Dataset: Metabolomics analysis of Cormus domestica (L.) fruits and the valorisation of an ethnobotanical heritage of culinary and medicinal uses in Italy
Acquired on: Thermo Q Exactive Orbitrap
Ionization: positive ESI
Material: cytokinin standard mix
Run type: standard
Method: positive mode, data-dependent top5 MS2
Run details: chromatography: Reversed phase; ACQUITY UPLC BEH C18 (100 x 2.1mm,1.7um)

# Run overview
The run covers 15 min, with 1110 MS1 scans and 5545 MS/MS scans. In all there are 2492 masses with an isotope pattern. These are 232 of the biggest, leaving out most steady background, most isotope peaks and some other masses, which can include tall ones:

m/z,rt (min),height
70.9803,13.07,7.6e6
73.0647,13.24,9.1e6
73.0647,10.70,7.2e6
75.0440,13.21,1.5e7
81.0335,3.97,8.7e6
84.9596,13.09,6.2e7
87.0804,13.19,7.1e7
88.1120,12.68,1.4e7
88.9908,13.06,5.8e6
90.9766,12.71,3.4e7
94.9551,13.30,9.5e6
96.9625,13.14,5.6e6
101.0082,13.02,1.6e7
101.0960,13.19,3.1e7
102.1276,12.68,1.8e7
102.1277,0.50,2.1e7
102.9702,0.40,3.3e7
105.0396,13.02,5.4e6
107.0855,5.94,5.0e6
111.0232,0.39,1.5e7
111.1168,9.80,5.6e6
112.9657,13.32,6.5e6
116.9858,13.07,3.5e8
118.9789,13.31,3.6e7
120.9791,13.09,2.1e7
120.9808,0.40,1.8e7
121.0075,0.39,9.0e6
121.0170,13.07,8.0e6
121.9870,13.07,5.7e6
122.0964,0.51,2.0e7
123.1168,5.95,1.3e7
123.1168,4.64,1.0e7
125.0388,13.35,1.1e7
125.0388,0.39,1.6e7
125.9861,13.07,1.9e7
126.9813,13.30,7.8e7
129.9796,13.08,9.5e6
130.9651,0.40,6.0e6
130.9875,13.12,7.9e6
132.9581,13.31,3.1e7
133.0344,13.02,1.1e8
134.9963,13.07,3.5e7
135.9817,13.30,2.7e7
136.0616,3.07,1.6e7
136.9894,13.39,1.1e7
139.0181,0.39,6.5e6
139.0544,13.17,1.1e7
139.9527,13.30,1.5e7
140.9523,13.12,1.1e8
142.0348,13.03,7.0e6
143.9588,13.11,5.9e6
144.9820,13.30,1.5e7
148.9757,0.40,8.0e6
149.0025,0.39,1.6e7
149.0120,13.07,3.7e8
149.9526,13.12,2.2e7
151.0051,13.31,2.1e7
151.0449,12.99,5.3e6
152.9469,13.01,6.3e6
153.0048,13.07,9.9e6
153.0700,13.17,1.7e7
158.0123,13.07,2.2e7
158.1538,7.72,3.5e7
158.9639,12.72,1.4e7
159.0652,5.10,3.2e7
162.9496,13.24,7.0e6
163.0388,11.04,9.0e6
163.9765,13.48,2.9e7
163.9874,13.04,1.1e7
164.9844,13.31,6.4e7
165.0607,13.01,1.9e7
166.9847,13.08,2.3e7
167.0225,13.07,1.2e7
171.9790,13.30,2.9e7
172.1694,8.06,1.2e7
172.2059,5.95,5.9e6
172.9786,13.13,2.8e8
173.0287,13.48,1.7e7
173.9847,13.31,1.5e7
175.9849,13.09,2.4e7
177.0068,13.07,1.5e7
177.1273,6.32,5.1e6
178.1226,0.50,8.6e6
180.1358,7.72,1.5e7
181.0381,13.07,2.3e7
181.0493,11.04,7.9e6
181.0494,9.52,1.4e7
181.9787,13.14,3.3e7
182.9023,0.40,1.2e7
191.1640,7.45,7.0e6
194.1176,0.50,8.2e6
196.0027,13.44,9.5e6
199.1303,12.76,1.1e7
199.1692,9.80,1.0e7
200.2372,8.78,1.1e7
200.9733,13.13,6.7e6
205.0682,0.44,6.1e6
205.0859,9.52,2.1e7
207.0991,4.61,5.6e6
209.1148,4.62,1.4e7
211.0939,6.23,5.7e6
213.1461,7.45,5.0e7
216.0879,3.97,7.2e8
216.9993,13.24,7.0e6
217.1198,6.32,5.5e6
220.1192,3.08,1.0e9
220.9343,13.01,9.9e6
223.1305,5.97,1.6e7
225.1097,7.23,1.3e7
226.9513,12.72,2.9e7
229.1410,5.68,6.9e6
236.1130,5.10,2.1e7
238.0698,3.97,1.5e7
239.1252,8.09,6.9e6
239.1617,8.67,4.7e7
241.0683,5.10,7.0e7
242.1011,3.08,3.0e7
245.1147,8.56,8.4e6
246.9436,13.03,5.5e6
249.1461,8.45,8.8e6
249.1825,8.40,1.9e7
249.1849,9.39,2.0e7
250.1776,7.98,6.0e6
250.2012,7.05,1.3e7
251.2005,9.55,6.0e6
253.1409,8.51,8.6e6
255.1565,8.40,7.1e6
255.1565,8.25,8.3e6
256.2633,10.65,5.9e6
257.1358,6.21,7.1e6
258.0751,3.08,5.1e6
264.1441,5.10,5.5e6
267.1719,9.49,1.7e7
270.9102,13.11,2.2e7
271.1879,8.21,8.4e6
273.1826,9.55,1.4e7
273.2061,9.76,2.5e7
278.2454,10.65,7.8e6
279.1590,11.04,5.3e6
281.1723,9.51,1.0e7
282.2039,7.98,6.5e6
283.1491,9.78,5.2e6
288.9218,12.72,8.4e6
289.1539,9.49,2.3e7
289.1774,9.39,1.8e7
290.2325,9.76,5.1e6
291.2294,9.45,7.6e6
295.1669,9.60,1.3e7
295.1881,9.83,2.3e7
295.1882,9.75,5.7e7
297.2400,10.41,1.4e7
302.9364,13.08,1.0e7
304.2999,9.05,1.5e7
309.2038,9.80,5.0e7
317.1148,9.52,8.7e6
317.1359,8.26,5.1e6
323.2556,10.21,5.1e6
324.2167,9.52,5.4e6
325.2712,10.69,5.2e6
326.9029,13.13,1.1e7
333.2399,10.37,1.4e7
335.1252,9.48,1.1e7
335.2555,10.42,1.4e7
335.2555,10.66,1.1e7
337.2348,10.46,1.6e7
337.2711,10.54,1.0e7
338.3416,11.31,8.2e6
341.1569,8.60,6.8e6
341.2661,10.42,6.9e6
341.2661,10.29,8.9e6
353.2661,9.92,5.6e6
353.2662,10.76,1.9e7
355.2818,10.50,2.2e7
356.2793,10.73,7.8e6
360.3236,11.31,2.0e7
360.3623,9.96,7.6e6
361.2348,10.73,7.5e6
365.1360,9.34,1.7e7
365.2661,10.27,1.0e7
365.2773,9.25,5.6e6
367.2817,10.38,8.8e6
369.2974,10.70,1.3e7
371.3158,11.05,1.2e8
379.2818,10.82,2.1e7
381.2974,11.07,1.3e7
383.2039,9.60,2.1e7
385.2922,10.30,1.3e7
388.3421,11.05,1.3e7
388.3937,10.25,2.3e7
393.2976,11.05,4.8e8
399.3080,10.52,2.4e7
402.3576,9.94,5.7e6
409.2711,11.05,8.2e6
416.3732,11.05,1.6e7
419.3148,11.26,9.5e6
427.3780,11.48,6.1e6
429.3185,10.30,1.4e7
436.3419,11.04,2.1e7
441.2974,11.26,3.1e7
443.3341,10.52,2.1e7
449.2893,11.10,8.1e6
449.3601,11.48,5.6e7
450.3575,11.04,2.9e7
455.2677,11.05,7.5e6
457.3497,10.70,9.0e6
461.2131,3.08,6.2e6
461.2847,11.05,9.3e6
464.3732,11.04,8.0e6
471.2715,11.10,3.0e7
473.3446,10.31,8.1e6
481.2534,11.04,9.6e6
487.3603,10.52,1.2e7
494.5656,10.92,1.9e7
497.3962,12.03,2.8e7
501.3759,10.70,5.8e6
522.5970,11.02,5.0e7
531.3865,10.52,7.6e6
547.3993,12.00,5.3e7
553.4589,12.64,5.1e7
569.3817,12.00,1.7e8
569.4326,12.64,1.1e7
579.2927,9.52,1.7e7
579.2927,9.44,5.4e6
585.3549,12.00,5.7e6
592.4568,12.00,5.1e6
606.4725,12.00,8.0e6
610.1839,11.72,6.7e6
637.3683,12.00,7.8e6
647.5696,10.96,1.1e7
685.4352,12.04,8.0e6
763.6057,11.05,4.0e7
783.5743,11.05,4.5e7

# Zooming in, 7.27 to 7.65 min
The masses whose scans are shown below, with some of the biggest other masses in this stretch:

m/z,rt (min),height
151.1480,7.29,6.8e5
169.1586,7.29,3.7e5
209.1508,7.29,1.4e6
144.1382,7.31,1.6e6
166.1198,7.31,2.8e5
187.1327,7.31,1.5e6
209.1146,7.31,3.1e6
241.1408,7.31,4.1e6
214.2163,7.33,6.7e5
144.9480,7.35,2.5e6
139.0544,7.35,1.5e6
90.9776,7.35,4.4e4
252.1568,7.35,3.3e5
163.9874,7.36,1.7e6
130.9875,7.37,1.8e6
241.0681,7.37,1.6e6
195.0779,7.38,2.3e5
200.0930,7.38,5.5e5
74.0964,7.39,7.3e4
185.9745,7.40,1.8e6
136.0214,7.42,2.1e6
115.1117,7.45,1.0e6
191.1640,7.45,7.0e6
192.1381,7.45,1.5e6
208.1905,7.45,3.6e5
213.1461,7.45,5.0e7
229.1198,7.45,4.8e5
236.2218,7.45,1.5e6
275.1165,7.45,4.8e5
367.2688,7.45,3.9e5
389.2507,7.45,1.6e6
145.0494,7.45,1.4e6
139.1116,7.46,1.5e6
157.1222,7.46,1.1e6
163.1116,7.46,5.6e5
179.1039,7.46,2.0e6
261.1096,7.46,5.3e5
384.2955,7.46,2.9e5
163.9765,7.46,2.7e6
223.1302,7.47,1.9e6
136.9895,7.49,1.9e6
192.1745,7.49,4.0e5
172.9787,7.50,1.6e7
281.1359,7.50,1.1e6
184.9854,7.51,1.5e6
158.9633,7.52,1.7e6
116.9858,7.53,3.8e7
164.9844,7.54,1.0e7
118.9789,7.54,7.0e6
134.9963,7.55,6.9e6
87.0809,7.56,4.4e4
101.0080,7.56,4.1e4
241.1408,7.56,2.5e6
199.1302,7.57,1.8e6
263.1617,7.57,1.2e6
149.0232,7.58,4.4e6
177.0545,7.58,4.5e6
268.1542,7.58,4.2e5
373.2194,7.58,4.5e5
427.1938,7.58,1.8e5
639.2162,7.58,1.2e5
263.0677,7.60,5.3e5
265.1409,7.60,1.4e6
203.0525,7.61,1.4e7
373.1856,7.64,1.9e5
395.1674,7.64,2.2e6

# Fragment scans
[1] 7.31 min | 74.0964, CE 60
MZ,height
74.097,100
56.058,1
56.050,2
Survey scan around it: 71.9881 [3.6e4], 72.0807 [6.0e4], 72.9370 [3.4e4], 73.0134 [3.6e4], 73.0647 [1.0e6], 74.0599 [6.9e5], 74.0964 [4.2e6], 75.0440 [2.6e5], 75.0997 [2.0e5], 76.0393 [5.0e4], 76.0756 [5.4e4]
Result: The ion is C4H12N+. This scan alone may not settle the call.

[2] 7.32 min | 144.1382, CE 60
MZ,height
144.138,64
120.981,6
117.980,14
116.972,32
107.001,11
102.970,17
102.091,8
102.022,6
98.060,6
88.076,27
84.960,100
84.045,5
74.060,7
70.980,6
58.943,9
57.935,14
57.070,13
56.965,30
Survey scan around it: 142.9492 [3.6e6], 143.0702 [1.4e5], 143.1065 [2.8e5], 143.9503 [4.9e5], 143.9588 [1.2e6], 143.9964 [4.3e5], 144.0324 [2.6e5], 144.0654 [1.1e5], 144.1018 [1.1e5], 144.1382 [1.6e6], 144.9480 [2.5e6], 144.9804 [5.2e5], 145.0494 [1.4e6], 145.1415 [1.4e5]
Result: C8H18NO+; most likely C8H17NO as [M+H]+. No structure assigned. Some main peaks are unassigned, so the spectrum may be mixed. The spectrum may be mixed.

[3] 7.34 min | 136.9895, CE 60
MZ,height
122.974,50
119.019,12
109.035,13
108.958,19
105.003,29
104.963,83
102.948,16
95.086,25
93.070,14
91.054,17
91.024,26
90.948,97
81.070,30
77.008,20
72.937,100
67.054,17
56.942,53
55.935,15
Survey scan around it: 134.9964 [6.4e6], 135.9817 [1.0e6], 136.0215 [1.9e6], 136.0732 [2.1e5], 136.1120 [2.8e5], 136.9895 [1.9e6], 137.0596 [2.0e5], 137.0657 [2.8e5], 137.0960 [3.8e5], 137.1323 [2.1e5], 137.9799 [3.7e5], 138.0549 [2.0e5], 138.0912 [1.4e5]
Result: Likely iron adduct ion: FeC2H9O3+. Confidence 0.97.

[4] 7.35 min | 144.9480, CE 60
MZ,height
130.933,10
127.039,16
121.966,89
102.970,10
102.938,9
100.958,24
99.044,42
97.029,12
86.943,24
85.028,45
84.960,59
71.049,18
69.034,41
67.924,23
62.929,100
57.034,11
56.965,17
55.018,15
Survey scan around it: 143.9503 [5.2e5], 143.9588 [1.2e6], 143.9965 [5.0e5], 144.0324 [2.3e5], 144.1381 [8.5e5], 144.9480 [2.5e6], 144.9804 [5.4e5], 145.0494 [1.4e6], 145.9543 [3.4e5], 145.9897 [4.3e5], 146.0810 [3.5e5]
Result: Reads as inorganic or metal-containing ion. Confidence 0.80.

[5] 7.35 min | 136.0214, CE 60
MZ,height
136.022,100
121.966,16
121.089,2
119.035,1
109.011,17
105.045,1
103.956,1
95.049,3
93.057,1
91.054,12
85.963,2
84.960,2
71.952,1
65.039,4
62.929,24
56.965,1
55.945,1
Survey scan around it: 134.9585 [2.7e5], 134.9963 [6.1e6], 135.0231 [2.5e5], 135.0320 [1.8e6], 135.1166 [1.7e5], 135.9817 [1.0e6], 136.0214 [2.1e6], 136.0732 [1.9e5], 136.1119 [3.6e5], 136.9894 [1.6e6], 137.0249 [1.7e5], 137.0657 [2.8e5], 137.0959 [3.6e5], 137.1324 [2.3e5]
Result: Tentative composition C7H6NS+. The spectrum may be mixed.

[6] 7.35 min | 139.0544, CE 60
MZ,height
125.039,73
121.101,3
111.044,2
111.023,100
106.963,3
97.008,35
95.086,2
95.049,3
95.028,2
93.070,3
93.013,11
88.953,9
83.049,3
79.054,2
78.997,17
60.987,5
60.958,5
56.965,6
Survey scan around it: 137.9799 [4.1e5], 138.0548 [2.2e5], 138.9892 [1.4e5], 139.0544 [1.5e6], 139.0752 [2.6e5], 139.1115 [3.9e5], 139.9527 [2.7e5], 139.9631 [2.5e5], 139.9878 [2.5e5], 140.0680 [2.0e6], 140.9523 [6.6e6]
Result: Neutral losses: C2H4 to 111.023, C3H6 to 97.008, C2H6O to 93.013.

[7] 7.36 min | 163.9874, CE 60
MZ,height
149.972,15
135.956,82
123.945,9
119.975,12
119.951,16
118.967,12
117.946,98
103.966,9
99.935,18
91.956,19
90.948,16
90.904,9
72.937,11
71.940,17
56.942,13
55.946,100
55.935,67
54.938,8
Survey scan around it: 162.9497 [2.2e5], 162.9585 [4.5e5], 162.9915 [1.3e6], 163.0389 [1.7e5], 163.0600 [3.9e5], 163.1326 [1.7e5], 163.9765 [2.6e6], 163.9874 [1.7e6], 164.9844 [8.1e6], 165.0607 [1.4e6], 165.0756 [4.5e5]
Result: Reads as inorganic or metal-containing ion. Confidence 0.80. The spectrum may be mixed.

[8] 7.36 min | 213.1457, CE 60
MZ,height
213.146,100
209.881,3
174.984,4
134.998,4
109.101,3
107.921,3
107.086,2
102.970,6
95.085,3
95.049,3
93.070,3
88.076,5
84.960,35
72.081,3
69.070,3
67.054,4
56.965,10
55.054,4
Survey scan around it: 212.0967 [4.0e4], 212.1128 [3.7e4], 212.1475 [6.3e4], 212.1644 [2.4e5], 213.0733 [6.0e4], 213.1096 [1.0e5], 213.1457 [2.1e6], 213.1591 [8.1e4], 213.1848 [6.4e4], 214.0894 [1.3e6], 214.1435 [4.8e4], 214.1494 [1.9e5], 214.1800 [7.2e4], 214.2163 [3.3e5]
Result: The ion is C10H22NaO3+. Another ion of the same compound would help confirm this.

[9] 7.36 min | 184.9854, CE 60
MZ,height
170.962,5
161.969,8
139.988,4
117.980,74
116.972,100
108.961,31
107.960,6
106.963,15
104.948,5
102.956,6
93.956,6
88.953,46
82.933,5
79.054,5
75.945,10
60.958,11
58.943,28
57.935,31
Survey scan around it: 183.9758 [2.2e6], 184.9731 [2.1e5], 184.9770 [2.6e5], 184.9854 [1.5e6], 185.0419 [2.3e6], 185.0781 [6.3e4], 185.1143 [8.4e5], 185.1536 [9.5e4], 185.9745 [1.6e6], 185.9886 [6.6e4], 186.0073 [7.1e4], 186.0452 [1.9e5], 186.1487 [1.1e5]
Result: Reads as inorganic or metal-containing ion. Confidence 0.65. The spectrum may be mixed.

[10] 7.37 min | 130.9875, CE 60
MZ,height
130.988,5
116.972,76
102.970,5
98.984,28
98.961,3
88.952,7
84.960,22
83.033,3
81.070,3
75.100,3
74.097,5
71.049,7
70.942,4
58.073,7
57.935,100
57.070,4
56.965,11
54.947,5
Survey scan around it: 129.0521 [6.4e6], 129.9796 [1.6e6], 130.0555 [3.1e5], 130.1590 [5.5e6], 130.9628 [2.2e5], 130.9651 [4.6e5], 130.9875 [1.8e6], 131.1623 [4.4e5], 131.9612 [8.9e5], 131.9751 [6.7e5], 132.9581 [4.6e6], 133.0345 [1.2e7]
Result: Reads as inorganic or metal-containing ion. Confidence 0.80. The spectrum may be mixed.

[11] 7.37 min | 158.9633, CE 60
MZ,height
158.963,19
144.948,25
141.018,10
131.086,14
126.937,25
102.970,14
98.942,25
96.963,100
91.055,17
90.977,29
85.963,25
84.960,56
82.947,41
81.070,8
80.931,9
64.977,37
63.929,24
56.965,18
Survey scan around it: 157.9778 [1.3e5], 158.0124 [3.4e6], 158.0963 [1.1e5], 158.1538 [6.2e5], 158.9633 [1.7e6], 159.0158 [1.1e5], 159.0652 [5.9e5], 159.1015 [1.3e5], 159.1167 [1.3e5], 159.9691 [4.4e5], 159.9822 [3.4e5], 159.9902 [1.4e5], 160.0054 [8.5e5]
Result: Reads as salt cluster ion. This scan alone may not settle the call. Confidence 0.78.

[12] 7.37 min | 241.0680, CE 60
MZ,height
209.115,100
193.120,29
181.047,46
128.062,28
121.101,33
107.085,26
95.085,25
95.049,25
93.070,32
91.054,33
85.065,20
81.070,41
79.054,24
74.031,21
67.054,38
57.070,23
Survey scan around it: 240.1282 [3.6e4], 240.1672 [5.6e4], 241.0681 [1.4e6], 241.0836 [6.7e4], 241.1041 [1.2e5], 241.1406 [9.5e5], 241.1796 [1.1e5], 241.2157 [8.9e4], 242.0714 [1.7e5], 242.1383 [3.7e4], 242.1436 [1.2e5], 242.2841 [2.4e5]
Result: The ion is C9H14NaO6+. This scan alone may not settle the call. Confidence 0.98. The spectrum may be mixed.
Peak assignments: 57.070 C4H9+; 67.054 C5H7+; 79.054 C6H7+; 81.070 C6H9+; 85.065 C5H9O+; 91.054 C7H7+; 93.070 C7H9+; 95.049 C6H7O+; 95.085 C7H11+; 181.047 C7H10NaO4+ (loss of C2H4O2)

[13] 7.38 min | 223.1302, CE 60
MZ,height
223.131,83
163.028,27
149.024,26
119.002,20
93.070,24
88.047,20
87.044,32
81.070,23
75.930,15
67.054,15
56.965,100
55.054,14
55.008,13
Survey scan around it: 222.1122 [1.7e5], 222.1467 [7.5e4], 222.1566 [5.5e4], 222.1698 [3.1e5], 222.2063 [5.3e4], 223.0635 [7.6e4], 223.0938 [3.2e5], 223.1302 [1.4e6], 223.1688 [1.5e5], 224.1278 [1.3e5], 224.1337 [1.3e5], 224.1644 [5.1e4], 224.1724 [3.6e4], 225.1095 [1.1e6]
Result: Tentative composition C11H20NaO3+. This scan alone may not settle the call.

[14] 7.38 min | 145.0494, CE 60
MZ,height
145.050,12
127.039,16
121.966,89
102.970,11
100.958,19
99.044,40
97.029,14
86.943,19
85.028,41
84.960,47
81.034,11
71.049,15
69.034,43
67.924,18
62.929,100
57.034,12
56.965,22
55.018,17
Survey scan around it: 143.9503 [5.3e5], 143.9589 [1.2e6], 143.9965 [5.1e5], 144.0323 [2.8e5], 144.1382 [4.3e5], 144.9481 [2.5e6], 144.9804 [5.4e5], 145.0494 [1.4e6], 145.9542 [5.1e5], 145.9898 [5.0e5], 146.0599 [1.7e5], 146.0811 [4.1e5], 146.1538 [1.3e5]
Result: The ion is C6H9O4+. Some main peaks are unassigned, so the spectrum may be mixed. The spectrum may be mixed.

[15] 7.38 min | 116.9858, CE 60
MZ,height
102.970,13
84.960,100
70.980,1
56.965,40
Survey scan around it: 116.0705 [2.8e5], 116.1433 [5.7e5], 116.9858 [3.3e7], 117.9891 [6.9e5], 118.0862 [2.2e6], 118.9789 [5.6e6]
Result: Reads as inorganic or metal-containing ion. Confidence 0.80.

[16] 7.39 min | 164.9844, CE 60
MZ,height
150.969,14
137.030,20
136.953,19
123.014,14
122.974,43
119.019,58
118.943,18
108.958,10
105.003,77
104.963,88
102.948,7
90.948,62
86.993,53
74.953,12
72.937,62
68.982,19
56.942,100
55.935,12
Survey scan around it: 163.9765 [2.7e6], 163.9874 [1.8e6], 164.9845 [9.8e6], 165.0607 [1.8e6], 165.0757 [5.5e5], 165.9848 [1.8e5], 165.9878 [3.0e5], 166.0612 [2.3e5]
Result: Reads as inorganic or metal-containing ion. Confidence 0.80.

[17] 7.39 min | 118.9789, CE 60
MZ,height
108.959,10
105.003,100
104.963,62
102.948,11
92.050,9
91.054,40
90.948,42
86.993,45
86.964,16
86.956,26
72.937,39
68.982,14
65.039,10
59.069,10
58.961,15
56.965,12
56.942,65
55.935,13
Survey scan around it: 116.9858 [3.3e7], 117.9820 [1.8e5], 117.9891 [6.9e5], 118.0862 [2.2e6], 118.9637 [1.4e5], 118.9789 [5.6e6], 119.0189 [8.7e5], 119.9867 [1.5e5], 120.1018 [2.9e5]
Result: Neutral losses: C2H4 to 90.948, C2H6O to 72.937.

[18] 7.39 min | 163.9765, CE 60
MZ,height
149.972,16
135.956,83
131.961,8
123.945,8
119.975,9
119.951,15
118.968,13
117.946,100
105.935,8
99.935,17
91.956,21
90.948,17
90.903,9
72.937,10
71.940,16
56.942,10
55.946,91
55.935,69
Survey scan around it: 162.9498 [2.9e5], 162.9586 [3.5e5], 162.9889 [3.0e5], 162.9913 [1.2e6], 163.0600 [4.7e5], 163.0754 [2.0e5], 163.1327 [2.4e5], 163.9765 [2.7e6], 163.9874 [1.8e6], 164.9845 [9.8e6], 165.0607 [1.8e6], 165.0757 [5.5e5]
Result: Reads as inorganic or metal-containing ion. Confidence 0.80.

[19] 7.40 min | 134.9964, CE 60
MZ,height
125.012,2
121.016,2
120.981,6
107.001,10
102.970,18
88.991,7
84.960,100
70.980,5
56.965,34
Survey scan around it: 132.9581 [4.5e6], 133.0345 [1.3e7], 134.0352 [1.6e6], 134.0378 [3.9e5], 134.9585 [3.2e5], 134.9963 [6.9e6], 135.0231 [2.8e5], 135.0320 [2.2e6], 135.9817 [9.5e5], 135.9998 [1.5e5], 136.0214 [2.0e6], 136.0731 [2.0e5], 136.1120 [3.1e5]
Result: Likely calcium adduct ion: CaC2H7O4+. Confidence 0.78.

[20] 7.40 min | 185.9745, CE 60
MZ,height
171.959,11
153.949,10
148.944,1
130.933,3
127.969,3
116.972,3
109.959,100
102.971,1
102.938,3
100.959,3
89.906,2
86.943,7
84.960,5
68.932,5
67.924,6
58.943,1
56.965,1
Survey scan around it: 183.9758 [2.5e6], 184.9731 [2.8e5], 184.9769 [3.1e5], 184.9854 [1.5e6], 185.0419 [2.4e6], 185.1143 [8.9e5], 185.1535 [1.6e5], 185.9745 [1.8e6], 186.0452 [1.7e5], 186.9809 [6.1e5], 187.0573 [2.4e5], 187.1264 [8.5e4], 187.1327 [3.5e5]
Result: Reads as inorganic or metal-containing ion. Confidence 0.80.

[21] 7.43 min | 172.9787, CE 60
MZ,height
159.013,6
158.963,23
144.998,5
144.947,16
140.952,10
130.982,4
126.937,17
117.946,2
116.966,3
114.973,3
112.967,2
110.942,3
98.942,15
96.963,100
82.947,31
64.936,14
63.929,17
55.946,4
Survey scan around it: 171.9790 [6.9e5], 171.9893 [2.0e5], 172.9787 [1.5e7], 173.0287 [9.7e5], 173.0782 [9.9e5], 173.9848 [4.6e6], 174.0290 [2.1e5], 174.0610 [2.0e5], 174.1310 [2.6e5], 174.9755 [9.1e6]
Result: Reads as inorganic or metal-containing ion. Confidence 0.80.

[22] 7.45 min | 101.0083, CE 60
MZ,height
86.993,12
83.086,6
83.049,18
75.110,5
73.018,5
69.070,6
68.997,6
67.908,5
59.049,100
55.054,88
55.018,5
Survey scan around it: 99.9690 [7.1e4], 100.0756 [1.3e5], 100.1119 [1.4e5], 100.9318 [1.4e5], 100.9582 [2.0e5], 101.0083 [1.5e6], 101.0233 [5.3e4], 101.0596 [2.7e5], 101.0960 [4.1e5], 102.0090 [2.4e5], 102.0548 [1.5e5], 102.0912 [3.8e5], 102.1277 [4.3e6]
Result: Unknown.

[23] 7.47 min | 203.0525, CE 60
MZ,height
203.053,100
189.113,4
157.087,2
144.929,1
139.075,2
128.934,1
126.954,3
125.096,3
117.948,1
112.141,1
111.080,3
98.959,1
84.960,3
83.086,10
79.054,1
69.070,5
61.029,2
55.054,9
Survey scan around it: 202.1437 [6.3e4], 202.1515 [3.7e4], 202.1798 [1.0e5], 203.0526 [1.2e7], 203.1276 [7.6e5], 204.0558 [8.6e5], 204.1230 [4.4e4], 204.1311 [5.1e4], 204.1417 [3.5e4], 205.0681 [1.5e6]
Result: C6H12NaO6+; most likely C6H12O6 as [M+Na]+. No structure assigned.

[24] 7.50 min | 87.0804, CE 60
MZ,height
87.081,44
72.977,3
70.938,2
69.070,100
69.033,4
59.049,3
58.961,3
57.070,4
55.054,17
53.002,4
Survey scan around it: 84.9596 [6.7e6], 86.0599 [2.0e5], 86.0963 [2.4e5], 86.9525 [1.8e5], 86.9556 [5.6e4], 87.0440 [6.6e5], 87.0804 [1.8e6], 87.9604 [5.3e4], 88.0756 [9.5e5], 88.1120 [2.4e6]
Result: C5H11O+; most likely C5H10O as [M+H]+. No structure assigned. Confidence 0.98.
Chance of each structure for C5H10O [M+H]+: Cyclopentanol, OC1CCCC1 25%; 2-Methyltetrahydrofuran, CC1CCCO1 5%; Isoprenol, C=C(C)CCO 4%; Tetrahydropyran, C1CCOCC1 3%; not listed 63%
Peak assignments: 55.054 C4H7+ (loss of CH4O); 69.070 C5H9+ (loss of H2O); 87.081 C5H11O+ precursor

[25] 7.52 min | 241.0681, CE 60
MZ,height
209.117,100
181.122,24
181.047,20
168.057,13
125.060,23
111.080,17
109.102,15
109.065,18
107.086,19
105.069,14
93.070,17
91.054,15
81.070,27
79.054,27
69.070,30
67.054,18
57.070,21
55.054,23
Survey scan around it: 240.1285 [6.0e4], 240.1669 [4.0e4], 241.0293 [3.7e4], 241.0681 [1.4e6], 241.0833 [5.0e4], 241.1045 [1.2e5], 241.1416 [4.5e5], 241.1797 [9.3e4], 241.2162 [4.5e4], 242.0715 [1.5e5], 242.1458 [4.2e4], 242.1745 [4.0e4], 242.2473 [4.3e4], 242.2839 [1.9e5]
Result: Tentative composition C9H14NaO6+. This spectrum alone may not be enough to confirm it. Confidence 0.76.
Peak assignments: 55.054 C4H7+; 57.070 C4H9+; 67.054 C5H7+; 69.070 C5H9+; 79.054 C6H7+; 81.070 C6H9+; 91.054 C7H7+; 93.070 C7H9+; 105.069 C8H9+; 109.065 C7H9O+; 111.080 C7H11O+; 125.060 C7H9O2+; 181.047 C7H10NaO4+ (loss of C2H4O2)

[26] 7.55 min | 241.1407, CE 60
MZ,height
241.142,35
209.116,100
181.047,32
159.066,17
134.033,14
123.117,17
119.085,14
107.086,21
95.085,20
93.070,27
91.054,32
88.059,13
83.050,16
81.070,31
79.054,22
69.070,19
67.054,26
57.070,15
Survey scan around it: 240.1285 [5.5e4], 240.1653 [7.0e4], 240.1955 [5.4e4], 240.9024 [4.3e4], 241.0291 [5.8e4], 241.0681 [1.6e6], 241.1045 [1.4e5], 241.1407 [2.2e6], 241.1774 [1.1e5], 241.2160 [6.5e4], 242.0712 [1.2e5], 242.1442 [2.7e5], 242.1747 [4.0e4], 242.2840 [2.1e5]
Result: Tentative composition C11H22NaO4+. Another ion of the same compound would help confirm this. Confidence 0.77.
Peak assignments: 57.070 C4H9+; 67.054 C5H7+; 69.070 C5H9+; 79.054 C6H7+; 81.070 C6H9+; 83.050 C5H7O+; 91.054 C7H7+; 93.070 C7H9+; 95.085 C7H11+; 107.086 C8H11+; 119.085 C9H11+; 123.117 C9H15+; 209.116 C10H18NaO3+ (loss of CH4O); 241.142 C11H22NaO4+ precursor

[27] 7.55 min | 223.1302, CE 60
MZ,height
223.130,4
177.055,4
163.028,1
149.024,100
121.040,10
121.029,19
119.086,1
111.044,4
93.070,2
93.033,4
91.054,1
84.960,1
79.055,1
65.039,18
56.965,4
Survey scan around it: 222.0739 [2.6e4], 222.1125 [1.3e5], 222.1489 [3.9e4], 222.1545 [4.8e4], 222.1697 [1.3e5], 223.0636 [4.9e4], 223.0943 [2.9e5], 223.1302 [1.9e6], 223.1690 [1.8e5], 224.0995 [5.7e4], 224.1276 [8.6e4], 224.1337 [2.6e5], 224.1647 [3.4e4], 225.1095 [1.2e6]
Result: Tentative composition C11H20NaO3+. This scan alone may not settle the call. Some main peaks are unassigned, so the spectrum may be mixed.

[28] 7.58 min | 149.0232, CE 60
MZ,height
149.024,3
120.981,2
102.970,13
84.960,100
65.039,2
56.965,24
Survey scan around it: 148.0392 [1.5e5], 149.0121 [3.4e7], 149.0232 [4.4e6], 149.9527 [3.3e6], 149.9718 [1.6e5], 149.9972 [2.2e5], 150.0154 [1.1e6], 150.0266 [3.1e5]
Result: The ion is C8H5O3+. May be an in-source fragment. Some main peaks are unassigned, so the spectrum may be mixed. The spectrum may be mixed.

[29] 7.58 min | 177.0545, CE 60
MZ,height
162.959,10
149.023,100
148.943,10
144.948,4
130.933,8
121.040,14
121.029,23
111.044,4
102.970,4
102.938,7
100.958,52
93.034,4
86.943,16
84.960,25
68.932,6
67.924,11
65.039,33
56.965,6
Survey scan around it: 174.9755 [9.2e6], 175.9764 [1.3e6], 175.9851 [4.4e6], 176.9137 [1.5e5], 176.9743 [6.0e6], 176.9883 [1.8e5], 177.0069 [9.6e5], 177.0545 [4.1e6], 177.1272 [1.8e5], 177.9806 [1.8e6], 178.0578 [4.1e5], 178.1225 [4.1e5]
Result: Likely Monoethyl phthalate, CCOC(=O)c1ccccc1C(=O)O (C10H10O4, [M+H-H2O]+). Confidence 0.78. Likely class: Benzene and substituted derivatives. The spectrum may be mixed.
Chance of each structure for C10H10O4 [M+H-H2O]+: Monoethyl phthalate, CCOC(=O)c1ccccc1C(=O)O 78%; not listed 22%
Peak assignments: 65.039 C5H5+; 93.034 C6H5O+ (loss of C4H4O2); 121.029 C7H5O2+ (*c1ccccc1C(=O)O); 149.023 C8H5O3+ (loss of C2H4)

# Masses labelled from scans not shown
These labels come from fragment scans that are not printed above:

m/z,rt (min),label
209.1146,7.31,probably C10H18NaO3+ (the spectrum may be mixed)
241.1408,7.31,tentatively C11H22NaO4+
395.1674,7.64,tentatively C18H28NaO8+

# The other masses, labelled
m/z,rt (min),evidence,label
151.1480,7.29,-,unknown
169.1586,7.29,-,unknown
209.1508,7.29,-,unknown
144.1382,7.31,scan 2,probably C8H17NO [M+H]+ (the spectrum may be mixed)
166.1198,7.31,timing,probably [M+Na]+ of the molecule that gives 144.1382 (C8H17NO)
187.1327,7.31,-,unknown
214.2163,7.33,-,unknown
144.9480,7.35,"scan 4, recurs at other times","probably an inorganic or metal-containing ion (perhaps background, or a peak's tail)"
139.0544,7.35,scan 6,unknown
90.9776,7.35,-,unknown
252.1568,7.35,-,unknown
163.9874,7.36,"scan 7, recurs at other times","probably an inorganic or metal-containing ion (perhaps background, or a peak's tail)"
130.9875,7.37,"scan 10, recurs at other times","probably an inorganic or metal-containing ion (perhaps background, or a peak's tail)"
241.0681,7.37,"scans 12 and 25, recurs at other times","probably C9H14NaO6+ (the spectrum may be mixed) (perhaps background, or a peak's tail)"
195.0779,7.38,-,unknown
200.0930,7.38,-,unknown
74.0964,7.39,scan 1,probably C4H12N+
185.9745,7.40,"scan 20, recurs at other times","probably an inorganic or metal-containing ion (perhaps background, or a peak's tail)"
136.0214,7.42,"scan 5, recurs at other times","tentatively C7H6NS+ (the spectrum may be mixed) (perhaps background, or a peak's tail)"
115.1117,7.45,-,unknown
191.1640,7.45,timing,probably [M+H]+ of the molecule that gives 213.1461 (C10H22O3)
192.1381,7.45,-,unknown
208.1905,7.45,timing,probably [M+NH4]+ of the molecule that gives 213.1461 (C10H22O3)
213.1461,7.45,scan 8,"probably C10H22NaO3+, which with 191.1640, 208.1905 and 229.1198 fits [M+Na]+ of C10H22O3"
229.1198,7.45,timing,probably [M+K]+ of the molecule that gives 213.1461 (C10H22O3)
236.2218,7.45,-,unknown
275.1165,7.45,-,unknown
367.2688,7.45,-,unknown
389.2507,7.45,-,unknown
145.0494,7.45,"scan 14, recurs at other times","probably C6H9O4+ (the spectrum may be mixed) (perhaps background, or a peak's tail)"
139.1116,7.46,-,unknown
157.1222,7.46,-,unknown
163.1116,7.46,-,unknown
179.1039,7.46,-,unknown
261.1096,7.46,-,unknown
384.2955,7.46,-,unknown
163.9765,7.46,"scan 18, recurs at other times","probably an inorganic or metal-containing ion (perhaps background, or a peak's tail)"
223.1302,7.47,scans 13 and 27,tentatively C11H20NaO3+
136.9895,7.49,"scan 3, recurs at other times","probably an iron adduct ion (perhaps background, or a peak's tail)"
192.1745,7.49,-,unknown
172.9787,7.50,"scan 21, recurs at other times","probably an inorganic or metal-containing ion (perhaps background, or a peak's tail)"
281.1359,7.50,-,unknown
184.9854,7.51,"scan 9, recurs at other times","probably an inorganic or metal-containing ion (perhaps background, or a peak's tail)"
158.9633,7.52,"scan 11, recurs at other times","probably a salt cluster ion (perhaps background, or a peak's tail)"
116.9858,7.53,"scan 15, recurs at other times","probably an inorganic or metal-containing ion (perhaps background, or a peak's tail)"
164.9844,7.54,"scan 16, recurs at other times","probably an inorganic or metal-containing ion (perhaps background, or a peak's tail)"
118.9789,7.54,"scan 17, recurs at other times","unknown (perhaps background, or a peak's tail)"
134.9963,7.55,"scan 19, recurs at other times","probably a calcium adduct ion (perhaps background, or a peak's tail)"
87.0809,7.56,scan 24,probably C5H10O [M+H]+
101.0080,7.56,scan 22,unknown
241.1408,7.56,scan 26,tentatively C11H22NaO4+
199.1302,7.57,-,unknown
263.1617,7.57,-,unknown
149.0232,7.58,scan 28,probably C8H5O3+ (the spectrum may be mixed)
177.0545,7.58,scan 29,"likely Monoethyl phthalate, C10H10O4 [M+H-H2O]+ (the spectrum may be mixed), usually a lab contaminant"
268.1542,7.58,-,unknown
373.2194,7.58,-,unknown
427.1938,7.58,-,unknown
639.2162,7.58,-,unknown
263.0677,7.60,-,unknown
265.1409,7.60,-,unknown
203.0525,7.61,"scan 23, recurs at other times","probably C6H12O6 [M+Na]+ (perhaps background, or a peak's tail)"
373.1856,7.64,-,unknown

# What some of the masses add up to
- At 7.31 min, 2 masses probably come from one molecule, C8H17NO: 144.1382 [M+H]+ and 166.1198 [M+Na]+.
- At 7.45 min, 4 masses probably come from one molecule, C10H22O3: 213.1461 [M+Na]+, 191.1640 [M+H]+, 208.1905 [M+NH4]+ and 229.1198 [M+K]+.